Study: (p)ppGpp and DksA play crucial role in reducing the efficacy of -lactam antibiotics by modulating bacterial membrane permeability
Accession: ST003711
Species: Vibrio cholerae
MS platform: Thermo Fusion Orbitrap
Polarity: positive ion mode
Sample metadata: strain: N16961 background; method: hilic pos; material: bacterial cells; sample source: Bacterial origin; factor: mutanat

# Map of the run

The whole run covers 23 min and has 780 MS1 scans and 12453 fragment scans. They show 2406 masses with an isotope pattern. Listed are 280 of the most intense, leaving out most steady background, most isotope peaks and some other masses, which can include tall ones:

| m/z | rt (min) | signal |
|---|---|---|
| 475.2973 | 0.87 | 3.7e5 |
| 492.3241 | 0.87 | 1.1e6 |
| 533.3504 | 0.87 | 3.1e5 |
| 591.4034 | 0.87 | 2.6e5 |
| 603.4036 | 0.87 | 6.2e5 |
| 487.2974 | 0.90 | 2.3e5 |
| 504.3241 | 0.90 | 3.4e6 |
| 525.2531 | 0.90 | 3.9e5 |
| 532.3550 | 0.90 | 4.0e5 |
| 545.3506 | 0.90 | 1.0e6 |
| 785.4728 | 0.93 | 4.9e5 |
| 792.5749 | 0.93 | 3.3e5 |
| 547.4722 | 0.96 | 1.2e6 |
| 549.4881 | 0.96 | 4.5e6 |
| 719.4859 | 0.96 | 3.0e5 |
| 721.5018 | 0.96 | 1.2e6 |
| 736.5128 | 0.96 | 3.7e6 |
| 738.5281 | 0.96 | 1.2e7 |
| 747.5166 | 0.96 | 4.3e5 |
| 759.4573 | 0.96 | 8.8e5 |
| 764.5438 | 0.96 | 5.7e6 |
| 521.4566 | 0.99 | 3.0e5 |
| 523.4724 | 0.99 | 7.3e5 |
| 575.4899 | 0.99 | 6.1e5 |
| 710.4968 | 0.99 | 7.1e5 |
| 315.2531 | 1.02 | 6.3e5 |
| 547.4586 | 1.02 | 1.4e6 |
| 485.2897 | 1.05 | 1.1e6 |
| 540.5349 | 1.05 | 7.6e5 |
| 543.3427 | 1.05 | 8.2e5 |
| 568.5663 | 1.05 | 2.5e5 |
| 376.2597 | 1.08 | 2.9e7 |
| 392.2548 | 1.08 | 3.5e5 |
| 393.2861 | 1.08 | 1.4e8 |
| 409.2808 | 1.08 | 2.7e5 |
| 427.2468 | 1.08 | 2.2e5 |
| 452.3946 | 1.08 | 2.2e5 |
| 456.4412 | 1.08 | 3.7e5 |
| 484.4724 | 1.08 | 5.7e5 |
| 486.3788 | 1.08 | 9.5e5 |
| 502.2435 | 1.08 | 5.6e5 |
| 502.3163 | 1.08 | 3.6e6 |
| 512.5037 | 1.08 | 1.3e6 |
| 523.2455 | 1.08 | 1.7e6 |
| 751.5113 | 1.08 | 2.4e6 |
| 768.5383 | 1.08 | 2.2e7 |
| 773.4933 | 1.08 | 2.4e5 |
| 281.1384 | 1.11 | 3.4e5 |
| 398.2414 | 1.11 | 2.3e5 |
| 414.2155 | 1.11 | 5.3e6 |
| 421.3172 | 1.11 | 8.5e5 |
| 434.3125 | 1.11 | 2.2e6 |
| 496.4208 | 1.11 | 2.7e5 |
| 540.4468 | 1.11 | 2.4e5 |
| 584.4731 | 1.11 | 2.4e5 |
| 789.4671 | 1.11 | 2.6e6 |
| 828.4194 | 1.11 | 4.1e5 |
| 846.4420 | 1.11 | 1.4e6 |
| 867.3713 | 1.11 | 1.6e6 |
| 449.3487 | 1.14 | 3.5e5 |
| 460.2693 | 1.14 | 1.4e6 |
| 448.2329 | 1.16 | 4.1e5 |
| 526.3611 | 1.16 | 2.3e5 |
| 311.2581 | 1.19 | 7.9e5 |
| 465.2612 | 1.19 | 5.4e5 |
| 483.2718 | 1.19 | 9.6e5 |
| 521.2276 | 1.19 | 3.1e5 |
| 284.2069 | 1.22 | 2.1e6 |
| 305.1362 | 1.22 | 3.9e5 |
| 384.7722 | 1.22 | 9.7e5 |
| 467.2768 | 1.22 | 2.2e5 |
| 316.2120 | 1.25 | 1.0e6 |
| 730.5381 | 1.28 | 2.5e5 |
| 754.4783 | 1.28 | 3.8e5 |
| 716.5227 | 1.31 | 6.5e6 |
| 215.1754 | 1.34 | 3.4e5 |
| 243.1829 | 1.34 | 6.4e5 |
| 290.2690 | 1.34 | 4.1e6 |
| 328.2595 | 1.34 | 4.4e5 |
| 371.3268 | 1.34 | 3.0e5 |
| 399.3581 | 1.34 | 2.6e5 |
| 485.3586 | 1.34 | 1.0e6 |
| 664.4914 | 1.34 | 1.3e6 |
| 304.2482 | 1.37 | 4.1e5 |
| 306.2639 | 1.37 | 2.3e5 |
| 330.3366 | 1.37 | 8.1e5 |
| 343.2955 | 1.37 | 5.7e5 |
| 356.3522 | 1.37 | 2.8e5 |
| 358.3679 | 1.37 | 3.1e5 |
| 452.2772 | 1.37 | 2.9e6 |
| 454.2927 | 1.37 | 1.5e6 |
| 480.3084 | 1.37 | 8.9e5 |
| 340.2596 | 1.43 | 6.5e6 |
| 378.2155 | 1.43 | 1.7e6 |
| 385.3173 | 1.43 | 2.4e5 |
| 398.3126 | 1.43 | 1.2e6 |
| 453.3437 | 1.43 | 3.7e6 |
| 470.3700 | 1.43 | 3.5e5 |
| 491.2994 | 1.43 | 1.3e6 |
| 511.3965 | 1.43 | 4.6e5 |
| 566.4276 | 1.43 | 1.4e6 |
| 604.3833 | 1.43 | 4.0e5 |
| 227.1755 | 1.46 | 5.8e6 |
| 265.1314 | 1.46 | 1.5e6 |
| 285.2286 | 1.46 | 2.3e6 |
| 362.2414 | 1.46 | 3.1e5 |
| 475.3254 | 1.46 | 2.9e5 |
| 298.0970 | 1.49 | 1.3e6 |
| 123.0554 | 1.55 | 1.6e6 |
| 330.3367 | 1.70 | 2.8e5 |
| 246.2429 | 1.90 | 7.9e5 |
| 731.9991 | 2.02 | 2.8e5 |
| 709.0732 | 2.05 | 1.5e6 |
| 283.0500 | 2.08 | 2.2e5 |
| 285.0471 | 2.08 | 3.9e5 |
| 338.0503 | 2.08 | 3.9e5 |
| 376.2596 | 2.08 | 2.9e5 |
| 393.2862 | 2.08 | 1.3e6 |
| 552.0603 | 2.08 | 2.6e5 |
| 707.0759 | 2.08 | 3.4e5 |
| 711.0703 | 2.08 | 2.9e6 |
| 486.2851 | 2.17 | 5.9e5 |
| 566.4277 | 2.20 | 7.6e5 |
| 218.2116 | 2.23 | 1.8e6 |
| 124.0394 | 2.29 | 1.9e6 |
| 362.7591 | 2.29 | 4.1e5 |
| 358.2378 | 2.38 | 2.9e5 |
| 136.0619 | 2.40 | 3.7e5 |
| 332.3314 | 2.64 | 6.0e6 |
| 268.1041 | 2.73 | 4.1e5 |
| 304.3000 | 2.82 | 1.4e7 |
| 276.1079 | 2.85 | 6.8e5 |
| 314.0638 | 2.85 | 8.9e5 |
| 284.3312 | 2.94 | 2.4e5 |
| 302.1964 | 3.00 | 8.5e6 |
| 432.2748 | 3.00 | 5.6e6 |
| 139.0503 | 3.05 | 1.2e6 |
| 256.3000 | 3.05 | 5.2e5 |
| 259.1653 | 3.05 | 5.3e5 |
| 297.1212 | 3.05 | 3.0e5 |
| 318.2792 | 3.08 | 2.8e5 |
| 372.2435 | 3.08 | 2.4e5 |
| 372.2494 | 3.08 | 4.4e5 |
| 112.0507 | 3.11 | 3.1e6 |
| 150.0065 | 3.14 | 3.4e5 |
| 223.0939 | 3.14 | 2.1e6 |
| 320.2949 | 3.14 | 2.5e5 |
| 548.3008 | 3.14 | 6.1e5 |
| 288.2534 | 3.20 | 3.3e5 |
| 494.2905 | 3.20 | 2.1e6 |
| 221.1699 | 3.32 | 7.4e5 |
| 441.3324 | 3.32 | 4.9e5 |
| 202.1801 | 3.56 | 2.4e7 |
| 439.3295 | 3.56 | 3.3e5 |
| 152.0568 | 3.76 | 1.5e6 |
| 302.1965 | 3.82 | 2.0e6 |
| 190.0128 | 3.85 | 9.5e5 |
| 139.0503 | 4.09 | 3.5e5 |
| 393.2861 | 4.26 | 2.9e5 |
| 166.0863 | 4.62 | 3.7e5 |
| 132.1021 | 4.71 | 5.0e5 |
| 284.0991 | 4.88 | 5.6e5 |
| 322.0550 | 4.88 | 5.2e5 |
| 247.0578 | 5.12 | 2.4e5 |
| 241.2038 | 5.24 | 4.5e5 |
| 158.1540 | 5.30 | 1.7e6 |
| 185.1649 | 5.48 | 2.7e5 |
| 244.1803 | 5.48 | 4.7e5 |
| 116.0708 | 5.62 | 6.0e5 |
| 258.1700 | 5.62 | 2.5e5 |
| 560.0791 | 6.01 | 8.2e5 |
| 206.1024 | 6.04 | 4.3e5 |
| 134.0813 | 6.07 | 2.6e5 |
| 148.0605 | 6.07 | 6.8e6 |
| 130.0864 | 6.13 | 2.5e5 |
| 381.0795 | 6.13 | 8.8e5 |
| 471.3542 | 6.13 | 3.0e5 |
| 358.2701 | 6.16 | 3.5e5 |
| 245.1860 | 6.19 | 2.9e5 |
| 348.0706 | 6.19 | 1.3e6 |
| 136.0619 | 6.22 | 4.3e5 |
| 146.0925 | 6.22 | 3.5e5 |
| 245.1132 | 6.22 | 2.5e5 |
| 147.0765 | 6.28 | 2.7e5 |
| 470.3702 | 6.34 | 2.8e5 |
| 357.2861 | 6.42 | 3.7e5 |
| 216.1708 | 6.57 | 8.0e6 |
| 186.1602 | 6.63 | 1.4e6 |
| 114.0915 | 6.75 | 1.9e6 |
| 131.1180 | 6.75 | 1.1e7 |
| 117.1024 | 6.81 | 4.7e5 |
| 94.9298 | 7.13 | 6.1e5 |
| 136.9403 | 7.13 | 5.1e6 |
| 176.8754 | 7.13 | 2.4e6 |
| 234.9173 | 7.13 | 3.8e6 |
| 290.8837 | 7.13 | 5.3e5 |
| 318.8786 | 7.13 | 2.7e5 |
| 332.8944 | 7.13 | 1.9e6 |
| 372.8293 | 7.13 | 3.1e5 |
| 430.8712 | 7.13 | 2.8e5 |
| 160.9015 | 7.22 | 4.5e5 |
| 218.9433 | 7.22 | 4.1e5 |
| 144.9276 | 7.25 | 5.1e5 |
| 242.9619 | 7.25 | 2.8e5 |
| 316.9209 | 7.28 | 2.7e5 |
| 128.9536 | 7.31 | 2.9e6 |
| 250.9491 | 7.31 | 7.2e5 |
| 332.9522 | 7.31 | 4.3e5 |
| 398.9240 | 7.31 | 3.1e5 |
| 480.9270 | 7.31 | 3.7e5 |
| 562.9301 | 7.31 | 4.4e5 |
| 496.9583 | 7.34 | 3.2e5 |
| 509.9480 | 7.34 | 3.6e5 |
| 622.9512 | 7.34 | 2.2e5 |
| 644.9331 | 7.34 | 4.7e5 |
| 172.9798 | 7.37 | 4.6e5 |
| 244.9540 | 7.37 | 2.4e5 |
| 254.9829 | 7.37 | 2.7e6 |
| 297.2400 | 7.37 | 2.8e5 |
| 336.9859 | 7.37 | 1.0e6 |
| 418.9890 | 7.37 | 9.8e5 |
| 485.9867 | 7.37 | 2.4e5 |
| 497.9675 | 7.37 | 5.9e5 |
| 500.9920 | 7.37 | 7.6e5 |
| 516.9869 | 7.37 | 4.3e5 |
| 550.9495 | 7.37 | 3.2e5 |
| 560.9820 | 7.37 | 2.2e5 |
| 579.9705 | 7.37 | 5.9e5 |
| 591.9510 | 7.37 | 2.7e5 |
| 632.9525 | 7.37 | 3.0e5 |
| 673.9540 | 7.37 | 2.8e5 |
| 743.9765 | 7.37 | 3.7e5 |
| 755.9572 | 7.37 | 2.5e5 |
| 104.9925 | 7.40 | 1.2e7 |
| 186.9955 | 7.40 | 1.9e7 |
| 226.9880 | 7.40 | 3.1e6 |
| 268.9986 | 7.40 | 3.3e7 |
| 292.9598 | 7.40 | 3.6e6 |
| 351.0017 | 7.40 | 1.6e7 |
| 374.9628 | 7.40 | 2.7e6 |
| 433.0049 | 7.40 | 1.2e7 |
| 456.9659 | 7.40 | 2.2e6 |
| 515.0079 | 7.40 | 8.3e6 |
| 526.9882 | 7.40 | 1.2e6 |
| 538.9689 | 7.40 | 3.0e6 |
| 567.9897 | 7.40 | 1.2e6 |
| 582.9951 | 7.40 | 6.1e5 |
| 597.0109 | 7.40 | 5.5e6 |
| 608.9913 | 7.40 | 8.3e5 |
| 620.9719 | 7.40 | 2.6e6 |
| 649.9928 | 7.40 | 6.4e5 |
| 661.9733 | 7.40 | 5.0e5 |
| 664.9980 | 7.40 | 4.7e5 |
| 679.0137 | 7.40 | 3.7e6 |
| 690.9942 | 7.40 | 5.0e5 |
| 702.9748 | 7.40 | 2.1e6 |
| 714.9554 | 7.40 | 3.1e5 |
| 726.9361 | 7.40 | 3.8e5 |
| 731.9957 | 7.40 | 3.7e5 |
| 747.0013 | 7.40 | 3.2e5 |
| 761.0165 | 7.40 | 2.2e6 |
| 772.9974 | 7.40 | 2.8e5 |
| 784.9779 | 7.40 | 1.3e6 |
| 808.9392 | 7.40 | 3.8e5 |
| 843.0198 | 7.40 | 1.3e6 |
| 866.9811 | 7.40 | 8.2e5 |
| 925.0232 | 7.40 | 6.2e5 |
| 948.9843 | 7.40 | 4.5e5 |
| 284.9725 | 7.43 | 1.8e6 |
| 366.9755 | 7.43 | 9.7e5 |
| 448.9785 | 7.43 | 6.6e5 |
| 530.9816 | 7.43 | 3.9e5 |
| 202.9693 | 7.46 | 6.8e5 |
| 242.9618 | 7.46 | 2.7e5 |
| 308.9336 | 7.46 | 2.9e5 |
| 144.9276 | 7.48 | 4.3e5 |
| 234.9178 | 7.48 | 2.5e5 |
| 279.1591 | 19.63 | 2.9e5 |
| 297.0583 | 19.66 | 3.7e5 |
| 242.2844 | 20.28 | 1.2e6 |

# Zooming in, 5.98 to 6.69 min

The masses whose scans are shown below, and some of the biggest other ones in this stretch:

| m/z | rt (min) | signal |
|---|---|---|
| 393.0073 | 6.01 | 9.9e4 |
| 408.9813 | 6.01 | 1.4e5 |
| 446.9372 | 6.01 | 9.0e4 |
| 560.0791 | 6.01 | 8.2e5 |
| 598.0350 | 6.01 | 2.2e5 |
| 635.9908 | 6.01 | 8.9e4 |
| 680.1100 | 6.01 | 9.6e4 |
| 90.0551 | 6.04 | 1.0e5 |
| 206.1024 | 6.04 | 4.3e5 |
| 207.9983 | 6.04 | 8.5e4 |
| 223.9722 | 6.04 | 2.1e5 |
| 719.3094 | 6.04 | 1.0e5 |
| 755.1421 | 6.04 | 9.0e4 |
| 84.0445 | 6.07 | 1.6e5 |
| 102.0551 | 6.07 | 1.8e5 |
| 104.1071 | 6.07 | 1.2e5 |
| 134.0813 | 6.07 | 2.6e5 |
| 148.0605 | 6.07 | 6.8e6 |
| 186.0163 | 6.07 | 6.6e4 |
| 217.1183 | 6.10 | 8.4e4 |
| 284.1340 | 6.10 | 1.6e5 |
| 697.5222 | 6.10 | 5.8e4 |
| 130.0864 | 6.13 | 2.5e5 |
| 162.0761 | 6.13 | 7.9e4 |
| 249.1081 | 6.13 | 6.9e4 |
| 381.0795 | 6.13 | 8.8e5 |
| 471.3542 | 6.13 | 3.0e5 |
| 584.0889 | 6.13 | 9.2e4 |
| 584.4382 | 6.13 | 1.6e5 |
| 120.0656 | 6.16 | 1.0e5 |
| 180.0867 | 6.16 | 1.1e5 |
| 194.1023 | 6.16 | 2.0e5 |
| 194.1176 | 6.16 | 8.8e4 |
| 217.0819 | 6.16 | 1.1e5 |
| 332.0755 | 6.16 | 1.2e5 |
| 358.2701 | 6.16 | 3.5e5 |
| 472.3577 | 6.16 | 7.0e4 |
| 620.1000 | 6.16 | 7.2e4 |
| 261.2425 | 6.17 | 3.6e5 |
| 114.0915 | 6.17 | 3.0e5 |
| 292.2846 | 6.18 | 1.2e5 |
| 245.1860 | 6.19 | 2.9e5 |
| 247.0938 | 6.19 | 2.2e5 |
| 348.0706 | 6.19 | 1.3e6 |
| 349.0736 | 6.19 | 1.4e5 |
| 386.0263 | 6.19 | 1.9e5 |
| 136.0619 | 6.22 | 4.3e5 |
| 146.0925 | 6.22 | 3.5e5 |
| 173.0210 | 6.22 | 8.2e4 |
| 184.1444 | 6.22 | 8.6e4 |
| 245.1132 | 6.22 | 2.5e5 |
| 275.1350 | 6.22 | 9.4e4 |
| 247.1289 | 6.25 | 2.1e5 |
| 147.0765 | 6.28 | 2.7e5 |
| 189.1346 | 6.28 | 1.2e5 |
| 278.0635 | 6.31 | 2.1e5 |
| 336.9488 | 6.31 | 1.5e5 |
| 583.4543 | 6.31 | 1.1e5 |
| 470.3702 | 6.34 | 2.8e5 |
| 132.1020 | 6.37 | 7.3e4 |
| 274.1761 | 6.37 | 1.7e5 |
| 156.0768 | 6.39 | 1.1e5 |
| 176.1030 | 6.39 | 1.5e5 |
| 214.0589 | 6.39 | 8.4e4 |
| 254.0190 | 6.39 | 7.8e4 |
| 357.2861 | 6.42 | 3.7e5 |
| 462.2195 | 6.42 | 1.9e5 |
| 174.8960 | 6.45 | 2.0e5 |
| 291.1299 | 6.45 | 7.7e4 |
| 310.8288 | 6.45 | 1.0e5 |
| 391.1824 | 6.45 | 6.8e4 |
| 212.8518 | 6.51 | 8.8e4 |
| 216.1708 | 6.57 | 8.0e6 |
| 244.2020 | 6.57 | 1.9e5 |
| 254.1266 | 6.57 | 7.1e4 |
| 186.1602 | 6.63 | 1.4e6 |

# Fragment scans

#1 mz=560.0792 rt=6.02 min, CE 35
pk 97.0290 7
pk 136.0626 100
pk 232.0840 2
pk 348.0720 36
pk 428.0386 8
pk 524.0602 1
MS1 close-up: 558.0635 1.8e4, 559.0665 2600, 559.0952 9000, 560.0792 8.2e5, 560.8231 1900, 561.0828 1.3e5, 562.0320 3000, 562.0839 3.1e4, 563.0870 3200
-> [M+H]+ of C15H23N5O14P2: Adenosine 5'-diphosphoribose, Nc1ncnc2c1ncn2C1OC(COP(=O)(O)OP(=O)(O)OCC(O)C(O)C(O)C=O)C(O)C1O, or an isomer much like it. (p = 1.00).
Chance of each structure for C15H23N5O14P2 [M+H]+: Adenosine 5'-diphosphoribose, Nc1ncnc2c1ncn2C1OC(COP(=O)(O)OP(=O)(O)OCC2OC(O)C(O)C2O)C(O)C1O, p=0.13; none of these, p=0.87
Peak assignments: 97.0290 = C5H5O2+; 136.0626 = C5H6N5+; 428.0386 = C10H16N5O10P2+

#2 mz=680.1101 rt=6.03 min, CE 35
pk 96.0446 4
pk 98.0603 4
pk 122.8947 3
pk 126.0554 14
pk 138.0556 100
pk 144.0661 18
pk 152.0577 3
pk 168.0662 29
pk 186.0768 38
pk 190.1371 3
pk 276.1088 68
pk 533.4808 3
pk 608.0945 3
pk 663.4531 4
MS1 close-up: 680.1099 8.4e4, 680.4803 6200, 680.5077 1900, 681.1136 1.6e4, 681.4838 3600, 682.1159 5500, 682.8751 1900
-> Ion C20H32N3O19P2+, likely [M+H]+ of C20H31N3O19P2; structure open. (p = 0.97). Class: Pyrimidine nucleotides.
Chance of each structure for C20H31N3O19P2 [M+H]+: UDP-N-acetylmuramic acid, CC(=O)NC1C(OP(=O)(O)OP(=O)(O)OCC2OC(n3ccc(=O)[nH]c3=O)C(O)C2O)OC(CO)C(O)C1OC(C)C(=O)O, p=0.46; CC(=O)NC1C(OP(=O)(O)OP(=O)(O)OCC2OC(n3ccc(=O)[nH]c3=O)C(O)C2O)OC(CO)C(O)C1OC(=O)CCO, p=0.07; none of these, p=0.47
Peak assignments: 98.0603 = C5H8NO+; 126.0554 = C6H8NO2+; 138.0556 = C7H8NO2+; 144.0661 = C6H10NO3+; 168.0662 = C8H10NO3+; 186.0768 = C8H12NO4+

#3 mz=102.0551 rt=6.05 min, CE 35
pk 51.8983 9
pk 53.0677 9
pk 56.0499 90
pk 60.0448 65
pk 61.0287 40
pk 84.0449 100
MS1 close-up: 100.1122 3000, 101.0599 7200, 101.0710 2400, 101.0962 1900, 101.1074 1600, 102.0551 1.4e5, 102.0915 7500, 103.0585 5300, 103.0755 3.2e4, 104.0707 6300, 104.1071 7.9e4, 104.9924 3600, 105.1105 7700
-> The ion is C4H8NO2+. Possibly formed in the source. (p = 1.00).
Peak assignments: 56.0499 = C3H6N+ (loss of CH2O2); 60.0448 = C2H6NO+ (loss of C2H2O); 61.0287 = C2H5O2+ (loss of C2H3N); 84.0449 = C4H6NO+ (loss of H2O)

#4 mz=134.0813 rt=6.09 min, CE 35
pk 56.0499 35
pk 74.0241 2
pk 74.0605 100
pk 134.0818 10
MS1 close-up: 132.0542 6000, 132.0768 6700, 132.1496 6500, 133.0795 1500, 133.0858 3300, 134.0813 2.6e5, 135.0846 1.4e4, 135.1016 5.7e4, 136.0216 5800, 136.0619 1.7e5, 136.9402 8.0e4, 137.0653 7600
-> Ion C5H12NO3+, likely [M+H]+ of C5H11NO3; structure open. (p = 0.98).
Chance of each structure for C5H11NO3 [M+H]+: methyl (2S)-2-amino-4-hydroxybutanoate, COC(=O)C(N)CCO (in silico), p=0.13; methyl (2S,3S)-2-amino-3-hydroxybutanoate, COC(=O)C(N)C(C)O, p=0.05; none of these, p=0.82
Peak assignments: 56.0499 = C3H6N+ (loss of C2H6O3); 74.0605 = C3H8NO+ (loss of C2H4O2); 134.0818 = precursor

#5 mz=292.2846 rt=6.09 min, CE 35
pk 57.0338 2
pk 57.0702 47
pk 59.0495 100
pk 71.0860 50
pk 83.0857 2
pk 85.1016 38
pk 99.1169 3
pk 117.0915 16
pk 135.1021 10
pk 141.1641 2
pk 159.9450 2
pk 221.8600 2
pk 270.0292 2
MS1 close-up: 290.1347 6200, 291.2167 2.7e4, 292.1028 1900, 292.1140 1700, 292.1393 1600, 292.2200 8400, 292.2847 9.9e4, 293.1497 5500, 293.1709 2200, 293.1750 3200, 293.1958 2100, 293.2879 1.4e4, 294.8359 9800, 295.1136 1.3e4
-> Ion C16H38NO3+, likely [M+NH4]+ of C16H34O3; structure open. (p = 0.95).
Peak assignments: 57.0702 = C4H9+; 59.0495 = C3H7O+; 71.0860 = C5H11+; 85.1016 = C6H13+; 117.0915 = C6H13O2+; 135.1021 = C6H15O3+

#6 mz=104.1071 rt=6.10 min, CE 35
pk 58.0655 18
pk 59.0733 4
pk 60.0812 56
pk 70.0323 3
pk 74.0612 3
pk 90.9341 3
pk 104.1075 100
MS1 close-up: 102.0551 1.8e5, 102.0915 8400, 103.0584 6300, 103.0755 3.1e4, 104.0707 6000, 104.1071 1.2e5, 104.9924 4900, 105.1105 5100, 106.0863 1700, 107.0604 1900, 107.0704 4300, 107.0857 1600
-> Best structure, with high confidence: Choline, C[N+](C)(C)CCO (C5H14NO, [M]+). (p = 0.93). Class: Organonitrogen compounds.
Chance of each structure for C5H14NO [M]+: Choline, C[N+](C)(C)CCO, p=0.93; none of these, p=0.07
Peak assignments: 58.0655 = C3H8N+ dimethyliminium; 60.0812 = C3H10N+ protonated trimethylamine; 74.0612 = C3H8NO+ (loss of C2H6); 104.1075 = precursor

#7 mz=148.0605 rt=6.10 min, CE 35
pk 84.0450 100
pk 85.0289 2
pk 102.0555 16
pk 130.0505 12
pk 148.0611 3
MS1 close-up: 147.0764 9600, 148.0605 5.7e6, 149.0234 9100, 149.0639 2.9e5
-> Best structure, with high confidence: glutamic acid, NC(CCC(=O)O)C(=O)O (C5H9NO4, [M+H]+). (p = 0.94). Class: Carboxylic acids and derivatives.
Chance of each structure for C5H9NO4 [M+H]+: glutamic acid, NC(CCC(=O)O)C(=O)O, p=0.94; none of these, p=0.06
Peak assignments: 84.0450 = C4H6NO+ (loss of CH2O2 + H2O); 102.0555 = C4H8NO2+ (loss of CH2O2); 130.0505 = C5H8NO3+ (loss of H2O); 148.0611 = precursor

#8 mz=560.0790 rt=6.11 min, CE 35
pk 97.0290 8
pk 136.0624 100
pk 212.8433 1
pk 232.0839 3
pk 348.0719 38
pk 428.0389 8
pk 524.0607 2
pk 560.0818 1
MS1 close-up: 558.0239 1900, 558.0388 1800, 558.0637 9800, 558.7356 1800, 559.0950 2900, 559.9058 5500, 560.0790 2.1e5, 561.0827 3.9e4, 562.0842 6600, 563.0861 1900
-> [M+H]+ of C15H23N5O14P2: Adenosine 5'-diphosphoribose, Nc1ncnc2c1ncn2C1OC(COP(=O)(O)OP(=O)(O)OCC(O)C(O)C(O)C=O)C(O)C1O, or an isomer much like it. (p = 1.00).
Chance of each structure for C15H23N5O14P2 [M+H]+: Adenosine 5'-diphosphoribose, Nc1ncnc2c1ncn2C1OC(COP(=O)(O)OP(=O)(O)OCC2OC(O)C(O)C2O)C(O)C1O, p=0.13; none of these, p=0.87
Peak assignments: 97.0290 = C5H5O2+; 136.0624 = C5H6N5+; 428.0389 = C10H16N5O10P2+; 560.0818 = precursor

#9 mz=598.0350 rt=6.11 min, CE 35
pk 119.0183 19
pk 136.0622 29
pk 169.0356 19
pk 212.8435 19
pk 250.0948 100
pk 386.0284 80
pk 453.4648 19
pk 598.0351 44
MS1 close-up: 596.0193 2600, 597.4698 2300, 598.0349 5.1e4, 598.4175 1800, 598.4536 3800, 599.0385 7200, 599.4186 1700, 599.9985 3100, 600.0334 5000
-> Elutes with scan 1, and together they fit one molecule, C15H23N5O14P2, as [M+H]+ there and [M+K]+ here. [M+K]+ of C15H23N5O14P2: Adenosine 5'-diphosphoribose, Nc1ncnc2c1ncn2C1OC(COP(=O)(O)OP(=O)(O)OCC(O)C(O)C(O)C=O)C(O)C1O, or an isomer much like it. (p = 0.93). Class: Purine nucleotides. This ion alone may not settle the call.
Peak assignments: 136.0622 = C5H6N5+; 250.0948 = C10H12N5O3+; 598.0351 = precursor

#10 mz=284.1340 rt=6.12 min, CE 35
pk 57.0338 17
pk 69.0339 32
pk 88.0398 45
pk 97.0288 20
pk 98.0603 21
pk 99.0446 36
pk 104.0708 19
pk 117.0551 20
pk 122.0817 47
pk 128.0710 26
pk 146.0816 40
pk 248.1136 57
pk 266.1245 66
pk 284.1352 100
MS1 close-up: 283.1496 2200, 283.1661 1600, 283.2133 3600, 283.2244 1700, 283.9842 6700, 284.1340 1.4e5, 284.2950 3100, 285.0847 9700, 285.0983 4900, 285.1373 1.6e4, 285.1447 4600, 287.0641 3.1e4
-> Ion C10H22NO8+, likely [M+H]+ of C10H21NO8; structure open. (p = 0.98). Class: Carboxylic acids and derivatives.
Peak assignments: 57.0338 = C3H5O+; 69.0339 = C4H5O+; 88.0398 = C3H6NO2+; 97.0288 = C5H5O2+; 98.0603 = C5H8NO+; 99.0446 = C5H7O2+; 104.0708 = C4H10NO2+; 117.0551 = C5H9O3+; 122.0817 = C4H12NO3+; 128.0710 = C6H10NO2+; 146.0816 = C6H12NO3+; 248.1136 = C10H18NO6+ (loss of 2 H2O); 266.1245 = C10H20NO7+ (loss of H2O); 284.1352 = precursor

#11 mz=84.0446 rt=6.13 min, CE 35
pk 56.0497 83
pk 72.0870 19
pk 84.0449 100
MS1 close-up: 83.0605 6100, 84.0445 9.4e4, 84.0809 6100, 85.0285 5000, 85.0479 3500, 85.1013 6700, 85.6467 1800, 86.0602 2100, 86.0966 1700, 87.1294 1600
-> Comes out with scan 7, which has this ion among its fragments, so it may be a piece broken off in the ion source. Going by this scan only: The ion is C4H6NO+. Possibly formed in the source. (p = 1.00).
Peak assignments: 56.0497 = C3H6N+ (loss of CO); 84.0449 = precursor

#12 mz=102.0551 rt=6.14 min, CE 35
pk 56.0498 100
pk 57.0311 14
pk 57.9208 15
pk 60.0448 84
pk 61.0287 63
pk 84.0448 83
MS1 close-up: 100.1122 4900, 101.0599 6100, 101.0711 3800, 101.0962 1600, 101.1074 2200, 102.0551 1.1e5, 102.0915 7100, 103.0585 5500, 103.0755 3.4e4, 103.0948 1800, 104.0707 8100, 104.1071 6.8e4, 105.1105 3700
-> Elutes with scan 7, whose fragments include this mass, so it may be a piece broken off in the ion source. Going by this scan only: The ion is C4H8NO2+. Possibly formed in the source. (p = 1.00).
Peak assignments: 56.0498 = C3H6N+ (loss of CH2O2); 60.0448 = C2H6NO+ (loss of C2H2O); 61.0287 = C2H5O2+ (loss of C2H3N); 84.0448 = C4H6NO+ (loss of H2O)

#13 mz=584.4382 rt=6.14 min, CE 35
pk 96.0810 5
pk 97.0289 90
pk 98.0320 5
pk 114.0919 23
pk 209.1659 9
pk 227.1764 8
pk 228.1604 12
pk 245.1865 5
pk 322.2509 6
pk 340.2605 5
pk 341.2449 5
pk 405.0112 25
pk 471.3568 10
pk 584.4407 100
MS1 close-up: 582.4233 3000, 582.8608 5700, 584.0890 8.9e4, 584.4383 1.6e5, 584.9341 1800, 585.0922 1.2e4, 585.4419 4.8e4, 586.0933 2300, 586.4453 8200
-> Ion formula probably C30H58N5O6+. (p = 0.81).
Chance of each structure for C30H57N5O6 [M+H]+: NCCCCCC(=O)NCCCCCC(=O)NCCCCCC(=O)NCCCCCC(=O)NCCCCCC(=O)O, p=0.18; CC(C)CC(N)C(=O)NC(CC(C)C)C(=O)NC(CC(C)C)C(=O)NC(CC(C)C)C(=O)NC(CC(C)C)C(=O)O, p=0.08; CCC(C)C(NC(=O)C(CC(C)C)NC(=O)C(NC(=O)C(CC(C)C)NC(=O)C(N)CC(C)C)C(C)CC)C(=O)O, p=0.05; none of these, p=0.69
Peak assignments: 96.0810 = C6H10N+; 97.0289 = C5H5O2+; 114.0919 = C6H12NO+; 209.1659 = C12H21N2O+; 227.1764 = C12H23N2O2+; 228.1604 = C12H22NO3+; 245.1865 = C12H25N2O3+; 322.2509 = C18H32N3O2+; 340.2605 = C18H34N3O3+; 341.2449 = C18H33N2O4+; 471.3568 = C24H47N4O5+; 584.4407 = precursor

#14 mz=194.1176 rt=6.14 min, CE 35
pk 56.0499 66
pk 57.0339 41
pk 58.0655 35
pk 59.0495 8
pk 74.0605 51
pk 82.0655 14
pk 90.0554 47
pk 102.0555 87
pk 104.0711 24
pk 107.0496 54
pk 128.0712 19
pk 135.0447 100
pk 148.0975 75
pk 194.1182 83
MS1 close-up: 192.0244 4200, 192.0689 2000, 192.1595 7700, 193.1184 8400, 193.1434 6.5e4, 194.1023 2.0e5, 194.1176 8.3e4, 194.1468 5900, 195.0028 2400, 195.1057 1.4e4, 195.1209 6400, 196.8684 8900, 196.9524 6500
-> The ion is C11H16NO2+. (p = 1.00).
Chance of each structure for C11H16NO2 [M]+: (4-carboxyphenyl)methyl-trimethylazanium, C[N+](C)(C)Cc1ccc(C(=O)O)cc1, p=0.18; none of these, p=0.82
Peak assignments: 56.0499 = C3H6N+; 57.0339 = C3H5O+; 58.0655 = C3H8N+; 59.0495 = C3H7O+; 74.0605 = C3H8NO+; 82.0655 = C5H8N+; 90.0554 = C3H8NO2+; 102.0555 = C4H8NO2+ (loss of C7H8); 104.0711 = C4H10NO2+ (loss of C7H6); 107.0496 = C7H7O+ (loss of C4H9NO); 128.0712 = C6H10NO2+ (loss of C5H6); 135.0447 = C8H7O2+ (loss of C3H9N); 194.1182 = precursor

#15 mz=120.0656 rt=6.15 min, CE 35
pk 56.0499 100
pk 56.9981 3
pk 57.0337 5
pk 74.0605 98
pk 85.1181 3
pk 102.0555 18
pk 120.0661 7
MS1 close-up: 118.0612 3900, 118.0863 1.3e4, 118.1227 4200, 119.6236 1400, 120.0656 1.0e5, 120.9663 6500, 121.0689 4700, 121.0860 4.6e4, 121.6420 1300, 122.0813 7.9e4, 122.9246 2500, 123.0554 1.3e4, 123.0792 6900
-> Ion C4H10NO3+, likely [M+H]+ of C4H9NO3; structure open. (p = 1.00). Class: Carboxylic acids and derivatives.
Chance of each structure for C4H9NO3 [M+H]+: threonine, CC(O)C(N)C(=O)O, p=0.16; none of these, p=0.84
Peak assignments: 56.0499 = C3H6N+ (loss of CH2O2 + H2O); 57.0337 = C3H5O+ (loss of CH5NO2); 74.0605 = C3H8NO+ (loss of CH2O2); 102.0555 = C4H8NO2+ (loss of H2O); 120.0661 = precursor

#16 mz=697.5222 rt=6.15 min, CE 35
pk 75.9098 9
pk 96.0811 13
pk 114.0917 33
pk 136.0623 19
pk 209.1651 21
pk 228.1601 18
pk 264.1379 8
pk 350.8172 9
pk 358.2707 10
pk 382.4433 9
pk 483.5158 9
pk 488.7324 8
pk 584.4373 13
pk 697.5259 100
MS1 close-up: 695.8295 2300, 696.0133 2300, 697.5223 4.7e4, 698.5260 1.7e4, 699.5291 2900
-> No confident formula. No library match.

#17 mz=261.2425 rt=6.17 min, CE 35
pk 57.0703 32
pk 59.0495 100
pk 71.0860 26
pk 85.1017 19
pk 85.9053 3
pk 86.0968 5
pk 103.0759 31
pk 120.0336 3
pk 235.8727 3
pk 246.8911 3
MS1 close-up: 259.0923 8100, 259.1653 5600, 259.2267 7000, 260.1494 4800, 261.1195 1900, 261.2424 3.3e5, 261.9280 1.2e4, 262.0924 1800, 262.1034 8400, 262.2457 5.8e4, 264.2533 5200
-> Ion C15H33O3+, likely [M+H]+ of C15H32O3; structure open. (p = 0.97). Class: Organooxygen compounds.
Chance of each structure for C15H32O3 [M+H]+: 1-[2-(2-methoxyethoxy)ethoxy]decane, CCCCCCCCCCOCCOCCOC, p=0.45; none of these, p=0.55
Peak assignments: 57.0703 = C4H9+; 59.0495 = C3H7O+; 71.0860 = C5H11+; 85.1017 = C6H13+; 103.0759 = C5H11O2+

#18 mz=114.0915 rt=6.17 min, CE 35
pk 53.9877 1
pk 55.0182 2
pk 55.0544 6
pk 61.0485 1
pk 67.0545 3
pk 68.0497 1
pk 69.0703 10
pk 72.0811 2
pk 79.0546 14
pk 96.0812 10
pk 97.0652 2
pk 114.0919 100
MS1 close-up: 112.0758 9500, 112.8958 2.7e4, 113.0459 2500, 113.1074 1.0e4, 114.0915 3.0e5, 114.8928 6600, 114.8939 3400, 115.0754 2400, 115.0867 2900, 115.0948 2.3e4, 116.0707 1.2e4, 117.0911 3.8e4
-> The ion is C6H12NO+. (p = 1.00).
Peak assignments: 55.0182 = C3H3O+ (loss of C3H9N); 55.0544 = C4H7+ (loss of C2H5NO); 67.0545 = C5H7+ (loss of CH5NO); 68.0497 = C4H6N+ (loss of C2H6O); 69.0703 = C5H9+ (loss of CH3NO); 72.0811 = C4H10N+ (loss of C2H2O); 79.0546 = C6H7+ (loss of H2O + NH3); 96.0812 = C6H10N+ (loss of H2O); 97.0652 = C6H9O+ (loss of NH3); 114.0919 = precursor

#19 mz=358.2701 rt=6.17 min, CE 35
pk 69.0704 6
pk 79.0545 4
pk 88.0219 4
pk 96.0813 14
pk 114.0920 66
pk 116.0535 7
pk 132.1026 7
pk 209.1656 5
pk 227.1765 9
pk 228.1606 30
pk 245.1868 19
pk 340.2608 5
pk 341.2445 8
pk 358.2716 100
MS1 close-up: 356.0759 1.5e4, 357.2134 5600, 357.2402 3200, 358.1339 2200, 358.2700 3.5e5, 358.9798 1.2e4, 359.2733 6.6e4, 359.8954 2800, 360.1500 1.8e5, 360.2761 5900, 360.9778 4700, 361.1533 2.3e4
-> The ion is C18H36N3O4+. (p = 1.00).
Peak assignments: 69.0704 = C5H9+; 79.0545 = C6H7+; 96.0813 = C6H10N+; 114.0920 = C6H12NO+; 132.1026 = C6H14NO2+; 209.1656 = C12H21N2O+; 227.1765 = C12H23N2O2+; 228.1606 = C12H22NO3+; 245.1868 = C12H25N2O3+; 340.2608 = C18H34N3O3+ (loss of H2O); 341.2445 = C18H33N2O4+ (loss of NH3); 358.2716 = precursor

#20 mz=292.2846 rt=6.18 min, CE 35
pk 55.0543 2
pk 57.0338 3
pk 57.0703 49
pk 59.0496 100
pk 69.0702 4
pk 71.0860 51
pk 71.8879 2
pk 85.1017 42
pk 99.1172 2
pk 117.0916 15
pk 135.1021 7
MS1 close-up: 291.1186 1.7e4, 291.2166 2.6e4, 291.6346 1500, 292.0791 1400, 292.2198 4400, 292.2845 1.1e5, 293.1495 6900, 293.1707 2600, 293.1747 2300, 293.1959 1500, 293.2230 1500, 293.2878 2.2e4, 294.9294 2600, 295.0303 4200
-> Ion C16H38NO3+, likely [M+NH4]+ of C16H34O3; structure open. (p = 0.95).
Peak assignments: 57.0703 = C4H9+; 59.0496 = C3H7O+; 71.0860 = C5H11+; 85.1017 = C6H13+; 117.0916 = C6H13O2+; 135.1021 = C6H15O3+

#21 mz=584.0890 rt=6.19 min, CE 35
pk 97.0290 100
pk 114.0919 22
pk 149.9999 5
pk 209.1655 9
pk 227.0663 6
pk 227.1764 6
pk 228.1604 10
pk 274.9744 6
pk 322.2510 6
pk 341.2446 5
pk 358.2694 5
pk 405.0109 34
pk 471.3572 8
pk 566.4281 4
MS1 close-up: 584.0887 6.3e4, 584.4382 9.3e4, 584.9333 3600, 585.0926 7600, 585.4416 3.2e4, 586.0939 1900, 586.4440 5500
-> The ion is C15H28N3O17P2+. (p = 0.96). Class: Pyrimidine nucleotides.
Peak assignments: 97.0290 = C5H5O2+; 114.0919 = C6H12NO+; 209.1655 = C12H21N2O+; 227.1764 = C12H23N2O2+; 228.1604 = C12H22NO3+; 405.0109 = C9H15N2O12P2+

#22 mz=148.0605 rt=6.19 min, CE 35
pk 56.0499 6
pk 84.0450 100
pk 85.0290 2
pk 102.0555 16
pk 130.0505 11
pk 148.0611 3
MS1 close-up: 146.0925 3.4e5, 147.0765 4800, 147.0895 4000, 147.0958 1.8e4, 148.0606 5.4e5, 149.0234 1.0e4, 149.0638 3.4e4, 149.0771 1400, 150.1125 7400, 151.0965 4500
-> C5H9NO4, seen as [M+H]+. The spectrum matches glutamic acid, NC(CCC(=O)O)C(=O)O (MSI level 2).
Peak assignments: 56.0499 = C3H6N+ (loss of C2H4O4); 84.0450 = C4H6NO+ (loss of CH2O2 + H2O); 85.0290 = C4H5O2+ (loss of CH5NO2); 102.0555 = C4H8NO2+ (loss of CH2O2); 130.0505 = C5H8NO3+ (loss of H2O); 148.0611 = precursor

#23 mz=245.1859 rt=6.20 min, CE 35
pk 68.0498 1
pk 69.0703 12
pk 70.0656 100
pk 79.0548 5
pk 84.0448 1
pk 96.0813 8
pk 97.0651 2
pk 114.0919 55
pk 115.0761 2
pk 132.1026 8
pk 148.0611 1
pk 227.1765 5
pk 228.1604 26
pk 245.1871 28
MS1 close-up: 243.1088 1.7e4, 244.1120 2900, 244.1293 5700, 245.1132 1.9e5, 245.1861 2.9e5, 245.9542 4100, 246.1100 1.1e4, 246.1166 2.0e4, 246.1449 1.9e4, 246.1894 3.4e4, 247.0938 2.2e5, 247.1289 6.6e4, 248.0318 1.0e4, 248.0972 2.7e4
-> Comes out with scan 19, which has this ion among its fragments, so it may be a piece broken off in the ion source. Going by this scan only: The ion is C12H25N2O3+. (p = 0.99).
Peak assignments: 69.0703 = C5H9+; 70.0656 = C4H8N+; 79.0548 = C6H7+; 96.0813 = C6H10N+; 114.0919 = C6H12NO+; 132.1026 = C6H14NO2+; 227.1765 = C12H23N2O2+ (loss of H2O); 228.1604 = C12H22NO3+ (loss of NH3); 245.1871 = precursor

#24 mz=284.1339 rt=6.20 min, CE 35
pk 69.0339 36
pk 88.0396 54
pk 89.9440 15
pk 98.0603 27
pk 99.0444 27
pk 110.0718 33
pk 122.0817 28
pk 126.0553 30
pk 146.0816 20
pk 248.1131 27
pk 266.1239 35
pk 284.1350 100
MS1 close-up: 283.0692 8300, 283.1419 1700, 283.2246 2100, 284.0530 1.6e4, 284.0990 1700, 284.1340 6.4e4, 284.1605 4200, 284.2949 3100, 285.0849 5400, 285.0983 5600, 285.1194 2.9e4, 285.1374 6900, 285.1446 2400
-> Ion C10H22NO8+, likely [M+H]+ of C10H21NO8; structure open. (p = 0.95).
Peak assignments: 69.0339 = C4H5O+; 88.0396 = C3H6NO2+; 98.0603 = C5H8NO+; 99.0444 = C5H7O2+; 122.0817 = C4H12NO3+; 126.0553 = C6H8NO2+; 146.0816 = C6H12NO3+; 248.1131 = C10H18NO6+ (loss of 2 H2O); 266.1239 = C10H20NO7+ (loss of H2O); 284.1350 = precursor

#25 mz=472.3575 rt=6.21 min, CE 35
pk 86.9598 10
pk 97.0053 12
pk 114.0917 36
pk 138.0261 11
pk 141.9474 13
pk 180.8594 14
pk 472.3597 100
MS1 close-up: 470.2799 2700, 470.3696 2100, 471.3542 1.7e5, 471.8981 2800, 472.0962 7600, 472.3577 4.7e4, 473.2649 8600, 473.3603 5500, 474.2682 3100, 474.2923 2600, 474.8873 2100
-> The ion is C24H47N4O5+. The selected precursor is its M+1 isotope peak.

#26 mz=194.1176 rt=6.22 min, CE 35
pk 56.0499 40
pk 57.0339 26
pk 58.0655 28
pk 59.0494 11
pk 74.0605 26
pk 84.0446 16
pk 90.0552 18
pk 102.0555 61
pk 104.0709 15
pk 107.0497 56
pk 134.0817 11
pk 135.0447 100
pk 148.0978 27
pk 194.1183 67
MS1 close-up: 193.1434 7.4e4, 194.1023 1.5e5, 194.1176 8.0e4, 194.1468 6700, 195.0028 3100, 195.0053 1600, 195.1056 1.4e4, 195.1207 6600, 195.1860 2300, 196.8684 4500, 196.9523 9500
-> The ion is C11H16NO2+. (p = 1.00).
Chance of each structure for C11H16NO2 [M]+: (4-carboxyphenyl)methyl-trimethylazanium, C[N+](C)(C)Cc1ccc(C(=O)O)cc1, p=0.18; none of these, p=0.82
Peak assignments: 56.0499 = C3H6N+; 57.0339 = C3H5O+; 58.0655 = C3H8N+; 59.0494 = C3H7O+; 74.0605 = C3H8NO+; 84.0446 = C4H6NO+; 90.0552 = C3H8NO2+; 102.0555 = C4H8NO2+ (loss of C7H8); 104.0709 = C4H10NO2+ (loss of C7H6); 107.0497 = C7H7O+ (loss of C4H9NO); 135.0447 = C8H7O2+ (loss of C3H9N); 194.1183 = precursor

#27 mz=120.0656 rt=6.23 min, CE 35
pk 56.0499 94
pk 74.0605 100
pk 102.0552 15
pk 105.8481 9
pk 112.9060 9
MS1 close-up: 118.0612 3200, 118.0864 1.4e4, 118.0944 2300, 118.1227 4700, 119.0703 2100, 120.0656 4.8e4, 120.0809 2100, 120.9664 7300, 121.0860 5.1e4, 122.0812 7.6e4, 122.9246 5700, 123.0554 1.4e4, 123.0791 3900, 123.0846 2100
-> Ion C4H10NO3+, likely [M+H]+ of C4H9NO3; structure open. (p = 0.99). Class: Carboxylic acids and derivatives.
Chance of each structure for C4H9NO3 [M+H]+: threonine, CC(O)C(N)C(=O)O, p=0.16; none of these, p=0.84
Peak assignments: 56.0499 = C3H6N+ (loss of CH2O2 + H2O); 74.0605 = C3H8NO+ (loss of CH2O2); 102.0552 = C4H8NO2+ (loss of H2O)

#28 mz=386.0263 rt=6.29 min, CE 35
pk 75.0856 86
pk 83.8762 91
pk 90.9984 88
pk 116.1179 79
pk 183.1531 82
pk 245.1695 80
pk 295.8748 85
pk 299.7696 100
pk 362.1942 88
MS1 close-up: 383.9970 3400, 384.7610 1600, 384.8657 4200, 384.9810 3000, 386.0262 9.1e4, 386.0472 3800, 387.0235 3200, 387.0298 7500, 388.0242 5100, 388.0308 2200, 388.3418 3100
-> The ion is C10H14KN5O7P+. This ion alone may not settle the call. Much of the strong signal is not assigned to this ion.

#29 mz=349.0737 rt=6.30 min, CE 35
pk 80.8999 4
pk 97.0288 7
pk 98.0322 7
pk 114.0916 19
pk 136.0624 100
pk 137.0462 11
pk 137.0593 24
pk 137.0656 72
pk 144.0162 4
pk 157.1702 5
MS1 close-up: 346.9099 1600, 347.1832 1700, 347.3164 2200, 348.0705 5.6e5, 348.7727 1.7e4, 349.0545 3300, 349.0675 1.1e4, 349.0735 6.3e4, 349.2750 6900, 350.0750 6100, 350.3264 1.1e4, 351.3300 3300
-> Ion C10H15N5O7P+, likely [M+H]+ of C10H14N5O7P; structure open. The selected precursor is its M+1 isotope peak. (p = 0.75)

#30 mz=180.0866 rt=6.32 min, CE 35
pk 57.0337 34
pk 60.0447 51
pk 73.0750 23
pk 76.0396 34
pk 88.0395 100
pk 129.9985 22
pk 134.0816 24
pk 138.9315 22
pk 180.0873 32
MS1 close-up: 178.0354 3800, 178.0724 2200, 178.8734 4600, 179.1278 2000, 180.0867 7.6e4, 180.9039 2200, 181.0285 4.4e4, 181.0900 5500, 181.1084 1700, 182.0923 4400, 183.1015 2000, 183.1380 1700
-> [M+H]+ of C6H13NO5, probably Tricine, O=C(O)CNC(CO)(CO)CO. (p = 0.72).
Chance of each structure for C6H13NO5 [M+H]+: Tricine, O=C(O)CNC(CO)(CO)CO, p=0.72; 2-amino-3-(2,3-dihydroxypropoxy)propanoic acid, NC(COCC(O)CO)C(=O)O, p=0.05; none of these, p=0.23
Peak assignments: 57.0337 = C3H5O+; 60.0447 = C2H6NO+; 76.0396 = C2H6NO2+; 88.0395 = C3H6NO2+ (loss of C3H8O3); 134.0816 = C5H12NO3+ (loss of CH2O2); 180.0873 = precursor

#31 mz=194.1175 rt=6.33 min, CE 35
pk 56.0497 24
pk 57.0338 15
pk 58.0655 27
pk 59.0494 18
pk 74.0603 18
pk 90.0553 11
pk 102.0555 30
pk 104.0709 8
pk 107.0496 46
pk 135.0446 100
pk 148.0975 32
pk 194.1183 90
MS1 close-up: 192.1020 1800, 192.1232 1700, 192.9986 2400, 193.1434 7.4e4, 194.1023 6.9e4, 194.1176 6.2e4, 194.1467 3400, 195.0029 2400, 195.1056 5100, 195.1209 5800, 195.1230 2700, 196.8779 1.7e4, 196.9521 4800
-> Ion C11H16NO2+, likely [M]+ of C11H16NO2; structure open. (p = 0.70) The spectrum may be mixed.
Chance of each structure for C11H16NO2 [M]+: (4-carboxyphenyl)methyl-trimethylazanium, C[N+](C)(C)Cc1ccc(C(=O)O)cc1, p=0.41; none of these, p=0.59
Peak assignments: 56.0497 = C3H6N+; 57.0338 = C3H5O+; 58.0655 = C3H8N+; 59.0494 = C3H7O+; 74.0603 = C3H8NO+; 90.0553 = C3H8NO2+; 102.0555 = C4H8NO2+ (loss of C7H8); 104.0709 = C4H10NO2+ (loss of C7H6); 107.0496 = C7H7O+ (loss of C4H9NO); 135.0446 = C8H7O2+ (loss of C3H9N); 194.1183 = precursor

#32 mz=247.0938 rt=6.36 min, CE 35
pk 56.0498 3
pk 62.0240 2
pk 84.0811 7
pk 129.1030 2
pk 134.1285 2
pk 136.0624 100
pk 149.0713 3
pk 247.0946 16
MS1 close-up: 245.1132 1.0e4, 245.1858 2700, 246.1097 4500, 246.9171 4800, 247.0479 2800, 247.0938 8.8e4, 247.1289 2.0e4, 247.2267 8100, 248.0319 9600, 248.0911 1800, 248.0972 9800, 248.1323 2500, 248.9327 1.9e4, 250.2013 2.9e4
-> Ion formula probably C10H11N6O2+. (p = 0.58).
Chance of each structure for C10H10N6O2 [M+H]+: N#CC1OC(n2cnc3c(N)ncnc32)CC1O (in silico), p=0.08; O=C1CCC(C(=O)Nc2ncnc3nc[nH]c23)N1 (in silico), p=0.03; none of these, p=0.89
Peak assignments: 136.0624 = C5H6N5+; 247.0946 = precursor

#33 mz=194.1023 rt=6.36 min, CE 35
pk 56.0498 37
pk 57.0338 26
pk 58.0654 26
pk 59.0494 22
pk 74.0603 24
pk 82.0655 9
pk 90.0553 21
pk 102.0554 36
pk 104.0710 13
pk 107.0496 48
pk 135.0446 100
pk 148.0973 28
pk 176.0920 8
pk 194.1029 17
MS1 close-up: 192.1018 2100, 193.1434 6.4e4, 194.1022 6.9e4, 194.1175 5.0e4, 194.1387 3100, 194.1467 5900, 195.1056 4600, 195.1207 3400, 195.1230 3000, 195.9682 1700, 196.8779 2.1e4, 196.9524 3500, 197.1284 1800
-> The ion is C7H16NO5+. (p = 0.98). Class: Carboxylic acids and derivatives.
Peak assignments: 56.0498 = C3H6N+; 57.0338 = C3H5O+; 58.0654 = C3H8N+; 59.0494 = C3H7O+; 74.0603 = C3H8NO+; 82.0655 = C5H8N+; 90.0553 = C3H8NO2+; 102.0554 = C4H8NO2+ (loss of C3H8O3); 104.0710 = C4H10NO2+ (loss of C3H6O3); 148.0973 = C6H14NO3+ (loss of CH2O2); 176.0920 = C7H14NO4+ (loss of H2O); 194.1029 = precursor

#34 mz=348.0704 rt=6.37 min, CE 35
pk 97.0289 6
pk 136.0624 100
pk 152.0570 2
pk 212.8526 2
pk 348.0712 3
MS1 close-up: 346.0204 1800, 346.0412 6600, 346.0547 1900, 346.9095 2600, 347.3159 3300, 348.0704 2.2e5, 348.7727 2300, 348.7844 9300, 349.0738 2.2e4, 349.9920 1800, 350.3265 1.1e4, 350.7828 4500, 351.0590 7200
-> [M+H]+ of C10H14N5O7P, probably adenosine 5'-monophosphate, Nc1ncnc2c1ncn2C1OC(COP(=O)(O)O)C(O)C1O. (p = 0.82). Class: Purine nucleotides.
Chance of each structure for C10H14N5O7P [M+H]+: adenosine 5'-monophosphate, Nc1ncnc2c1ncn2C1OC(COP(=O)(O)O)C(O)C1O, p=0.82; none of these, p=0.18
Peak assignments: 97.0289 = C5H5O2+; 136.0624 = C5H6N5+ protonated adenine; 348.0712 = precursor

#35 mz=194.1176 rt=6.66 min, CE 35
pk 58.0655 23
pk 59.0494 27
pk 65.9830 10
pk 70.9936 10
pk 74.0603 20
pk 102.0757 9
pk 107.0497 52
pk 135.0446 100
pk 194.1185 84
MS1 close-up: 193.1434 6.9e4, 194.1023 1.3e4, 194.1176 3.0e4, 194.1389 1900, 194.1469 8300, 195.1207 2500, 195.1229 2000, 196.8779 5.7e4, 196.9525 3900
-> The ion is C11H16NO2+. (p = 1.00).
Chance of each structure for C11H16NO2 [M]+: (4-carboxyphenyl)methyl-trimethylazanium, C[N+](C)(C)Cc1ccc(C(=O)O)cc1, p=0.33; none of these, p=0.67
Peak assignments: 58.0655 = C3H8N+; 59.0494 = C3H7O+; 74.0603 = C3H8NO+; 107.0497 = C7H7O+ (loss of C4H9NO); 135.0446 = C8H7O2+ (loss of C3H9N); 194.1185 = precursor

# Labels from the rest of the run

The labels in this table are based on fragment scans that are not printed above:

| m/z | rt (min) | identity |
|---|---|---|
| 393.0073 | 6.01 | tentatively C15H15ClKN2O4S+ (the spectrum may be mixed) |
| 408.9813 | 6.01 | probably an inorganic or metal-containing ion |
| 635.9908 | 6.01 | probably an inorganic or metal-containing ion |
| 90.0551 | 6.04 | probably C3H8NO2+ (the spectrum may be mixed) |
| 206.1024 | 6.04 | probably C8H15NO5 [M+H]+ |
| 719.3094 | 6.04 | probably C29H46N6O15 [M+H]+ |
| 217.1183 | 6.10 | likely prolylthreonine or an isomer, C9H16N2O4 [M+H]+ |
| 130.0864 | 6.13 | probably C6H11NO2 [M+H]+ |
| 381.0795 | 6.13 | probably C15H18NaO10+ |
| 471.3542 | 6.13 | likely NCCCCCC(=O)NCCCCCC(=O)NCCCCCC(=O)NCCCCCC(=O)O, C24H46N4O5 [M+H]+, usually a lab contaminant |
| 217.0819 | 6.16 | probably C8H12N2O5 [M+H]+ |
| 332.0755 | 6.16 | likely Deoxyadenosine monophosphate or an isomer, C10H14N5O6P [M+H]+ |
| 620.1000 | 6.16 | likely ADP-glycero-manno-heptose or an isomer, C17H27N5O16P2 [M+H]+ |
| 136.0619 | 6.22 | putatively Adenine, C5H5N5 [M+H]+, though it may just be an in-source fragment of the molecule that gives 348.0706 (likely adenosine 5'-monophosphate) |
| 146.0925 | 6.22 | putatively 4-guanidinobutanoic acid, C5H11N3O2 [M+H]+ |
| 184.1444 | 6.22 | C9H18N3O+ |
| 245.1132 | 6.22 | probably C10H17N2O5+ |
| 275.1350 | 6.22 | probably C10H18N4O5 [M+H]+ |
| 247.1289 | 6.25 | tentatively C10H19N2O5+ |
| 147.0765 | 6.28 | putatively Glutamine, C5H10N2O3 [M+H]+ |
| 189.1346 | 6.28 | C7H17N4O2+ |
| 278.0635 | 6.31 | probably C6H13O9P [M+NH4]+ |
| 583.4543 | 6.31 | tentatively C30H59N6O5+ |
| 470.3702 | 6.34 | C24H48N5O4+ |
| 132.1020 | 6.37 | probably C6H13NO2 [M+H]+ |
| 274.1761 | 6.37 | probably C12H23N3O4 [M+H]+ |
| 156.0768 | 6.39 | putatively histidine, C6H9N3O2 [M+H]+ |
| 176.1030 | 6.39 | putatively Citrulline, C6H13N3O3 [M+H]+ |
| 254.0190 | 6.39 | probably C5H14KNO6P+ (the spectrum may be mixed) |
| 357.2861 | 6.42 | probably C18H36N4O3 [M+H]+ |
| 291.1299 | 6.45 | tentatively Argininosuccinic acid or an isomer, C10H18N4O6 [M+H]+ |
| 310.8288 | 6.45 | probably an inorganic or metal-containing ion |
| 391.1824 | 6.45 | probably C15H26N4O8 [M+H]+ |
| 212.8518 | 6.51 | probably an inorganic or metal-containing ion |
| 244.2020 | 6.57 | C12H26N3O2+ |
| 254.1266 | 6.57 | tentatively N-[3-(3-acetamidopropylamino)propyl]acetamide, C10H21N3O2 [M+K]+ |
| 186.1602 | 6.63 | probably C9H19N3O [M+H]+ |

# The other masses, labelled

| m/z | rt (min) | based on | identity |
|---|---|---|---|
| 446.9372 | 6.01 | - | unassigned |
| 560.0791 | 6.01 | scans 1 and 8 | Adenosine 5'-diphosphoribose or an isomer, C15H23N5O14P2 [M+H]+ |
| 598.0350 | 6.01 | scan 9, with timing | probably [M+K]+ of the molecule that gives 560.0791 (Adenosine 5'-diphosphoribose or an isomer) |
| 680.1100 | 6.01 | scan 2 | probably C20H31N3O19P2 [M+H]+ |
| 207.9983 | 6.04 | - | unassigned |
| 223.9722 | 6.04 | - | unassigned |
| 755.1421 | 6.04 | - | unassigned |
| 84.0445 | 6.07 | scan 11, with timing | C4H6NO+, probably an in-source fragment of the molecule that gives 148.0605 (glutamic acid) |
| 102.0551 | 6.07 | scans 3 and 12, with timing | C4H8NO2+, probably an in-source fragment of the molecule that gives 148.0605 (glutamic acid) |
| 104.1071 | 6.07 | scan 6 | Choline, C5H14NO [M]+ |
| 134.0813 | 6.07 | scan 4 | probably C5H11NO3 [M+H]+ |
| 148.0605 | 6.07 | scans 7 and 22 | glutamic acid, C5H9NO4 [M+H]+ |
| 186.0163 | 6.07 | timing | probably [M+K]+ of the molecule that gives 148.0605 (glutamic acid) |
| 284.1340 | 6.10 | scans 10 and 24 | probably C10H21NO8 [M+H]+ |
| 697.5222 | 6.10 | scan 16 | unassigned |
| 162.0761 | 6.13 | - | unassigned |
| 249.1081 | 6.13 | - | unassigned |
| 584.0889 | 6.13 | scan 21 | C15H28N3O17P2+ |
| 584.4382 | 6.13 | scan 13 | tentatively C30H58N5O6+ |
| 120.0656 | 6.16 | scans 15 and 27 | probably C4H9NO3 [M+H]+ |
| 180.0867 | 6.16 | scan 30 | likely Tricine, C6H13NO5 [M+H]+, usually a lab contaminant |
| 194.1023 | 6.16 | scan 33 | C7H16NO5+ |
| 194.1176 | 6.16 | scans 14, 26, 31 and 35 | probably C11H16NO2 [M]+ (the spectrum may be mixed) |
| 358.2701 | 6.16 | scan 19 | C18H36N3O4+ |
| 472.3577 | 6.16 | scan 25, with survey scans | probably an isotope peak of 471.3542 |
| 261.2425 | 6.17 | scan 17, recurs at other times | probably C15H32O3 [M+H]+ (perhaps background, or a peak's tail) |
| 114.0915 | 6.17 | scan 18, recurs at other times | C6H12NO+ (perhaps background, or a peak's tail) |
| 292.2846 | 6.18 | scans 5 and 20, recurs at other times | probably C16H34O3 [M+NH4]+ (perhaps background, or a peak's tail) |
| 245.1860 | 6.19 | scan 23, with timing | C12H25N2O3+, probably an in-source fragment of the molecule that gives 358.2701 (C18H36N3O4+) |
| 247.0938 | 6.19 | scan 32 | tentatively C10H11N6O2+ |
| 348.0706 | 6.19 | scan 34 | likely adenosine 5'-monophosphate, C10H14N5O7P [M+H]+ |
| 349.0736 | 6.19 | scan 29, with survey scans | probably an isotope peak of 348.0706 |
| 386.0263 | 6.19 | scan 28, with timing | probably [M+K]+ of the molecule that gives 348.0706 (likely adenosine 5'-monophosphate) |
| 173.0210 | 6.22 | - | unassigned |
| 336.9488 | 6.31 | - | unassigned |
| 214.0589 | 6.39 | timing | probably [M+K]+ of the molecule that gives 176.1030 (putatively Citrulline) |
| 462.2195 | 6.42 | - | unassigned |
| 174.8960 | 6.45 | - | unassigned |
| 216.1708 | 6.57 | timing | probably [M+H]+ of the molecule that gives 254.1266 (C10H21N3O2) |

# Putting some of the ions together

- At 6.01 min, 2 masses probably come from one molecule, Adenosine 5'-diphosphoribose or an isomer (C15H23N5O14P2): 560.0791 [M+H]+ and 598.0350 [M+K]+.
- At 6.07 min, 4 masses probably come from one molecule, glutamic acid (C5H9NO4): 148.0605 [M+H]+, 186.0163 [M+K]+, 84.0445 fragment and 102.0551 fragment.
- At 6.19 min, 2 masses probably come from one molecule, likely adenosine 5'-monophosphate (C10H14N5O7P): 348.0706 [M+H]+ and 386.0263 [M+K]+.
- At 6.39 min, 2 masses probably come from one molecule, putatively Citrulline (C6H13N3O3): 176.1030 [M+H]+ and 214.0589 [M+K]+.
- At 6.57 min, 2 masses probably come from one molecule, tentatively N-[3-(3-acetamidopropylamino)propyl]acetamide (C10H21N3O2): 254.1266 [M+K]+ and 216.1708 [M+H]+.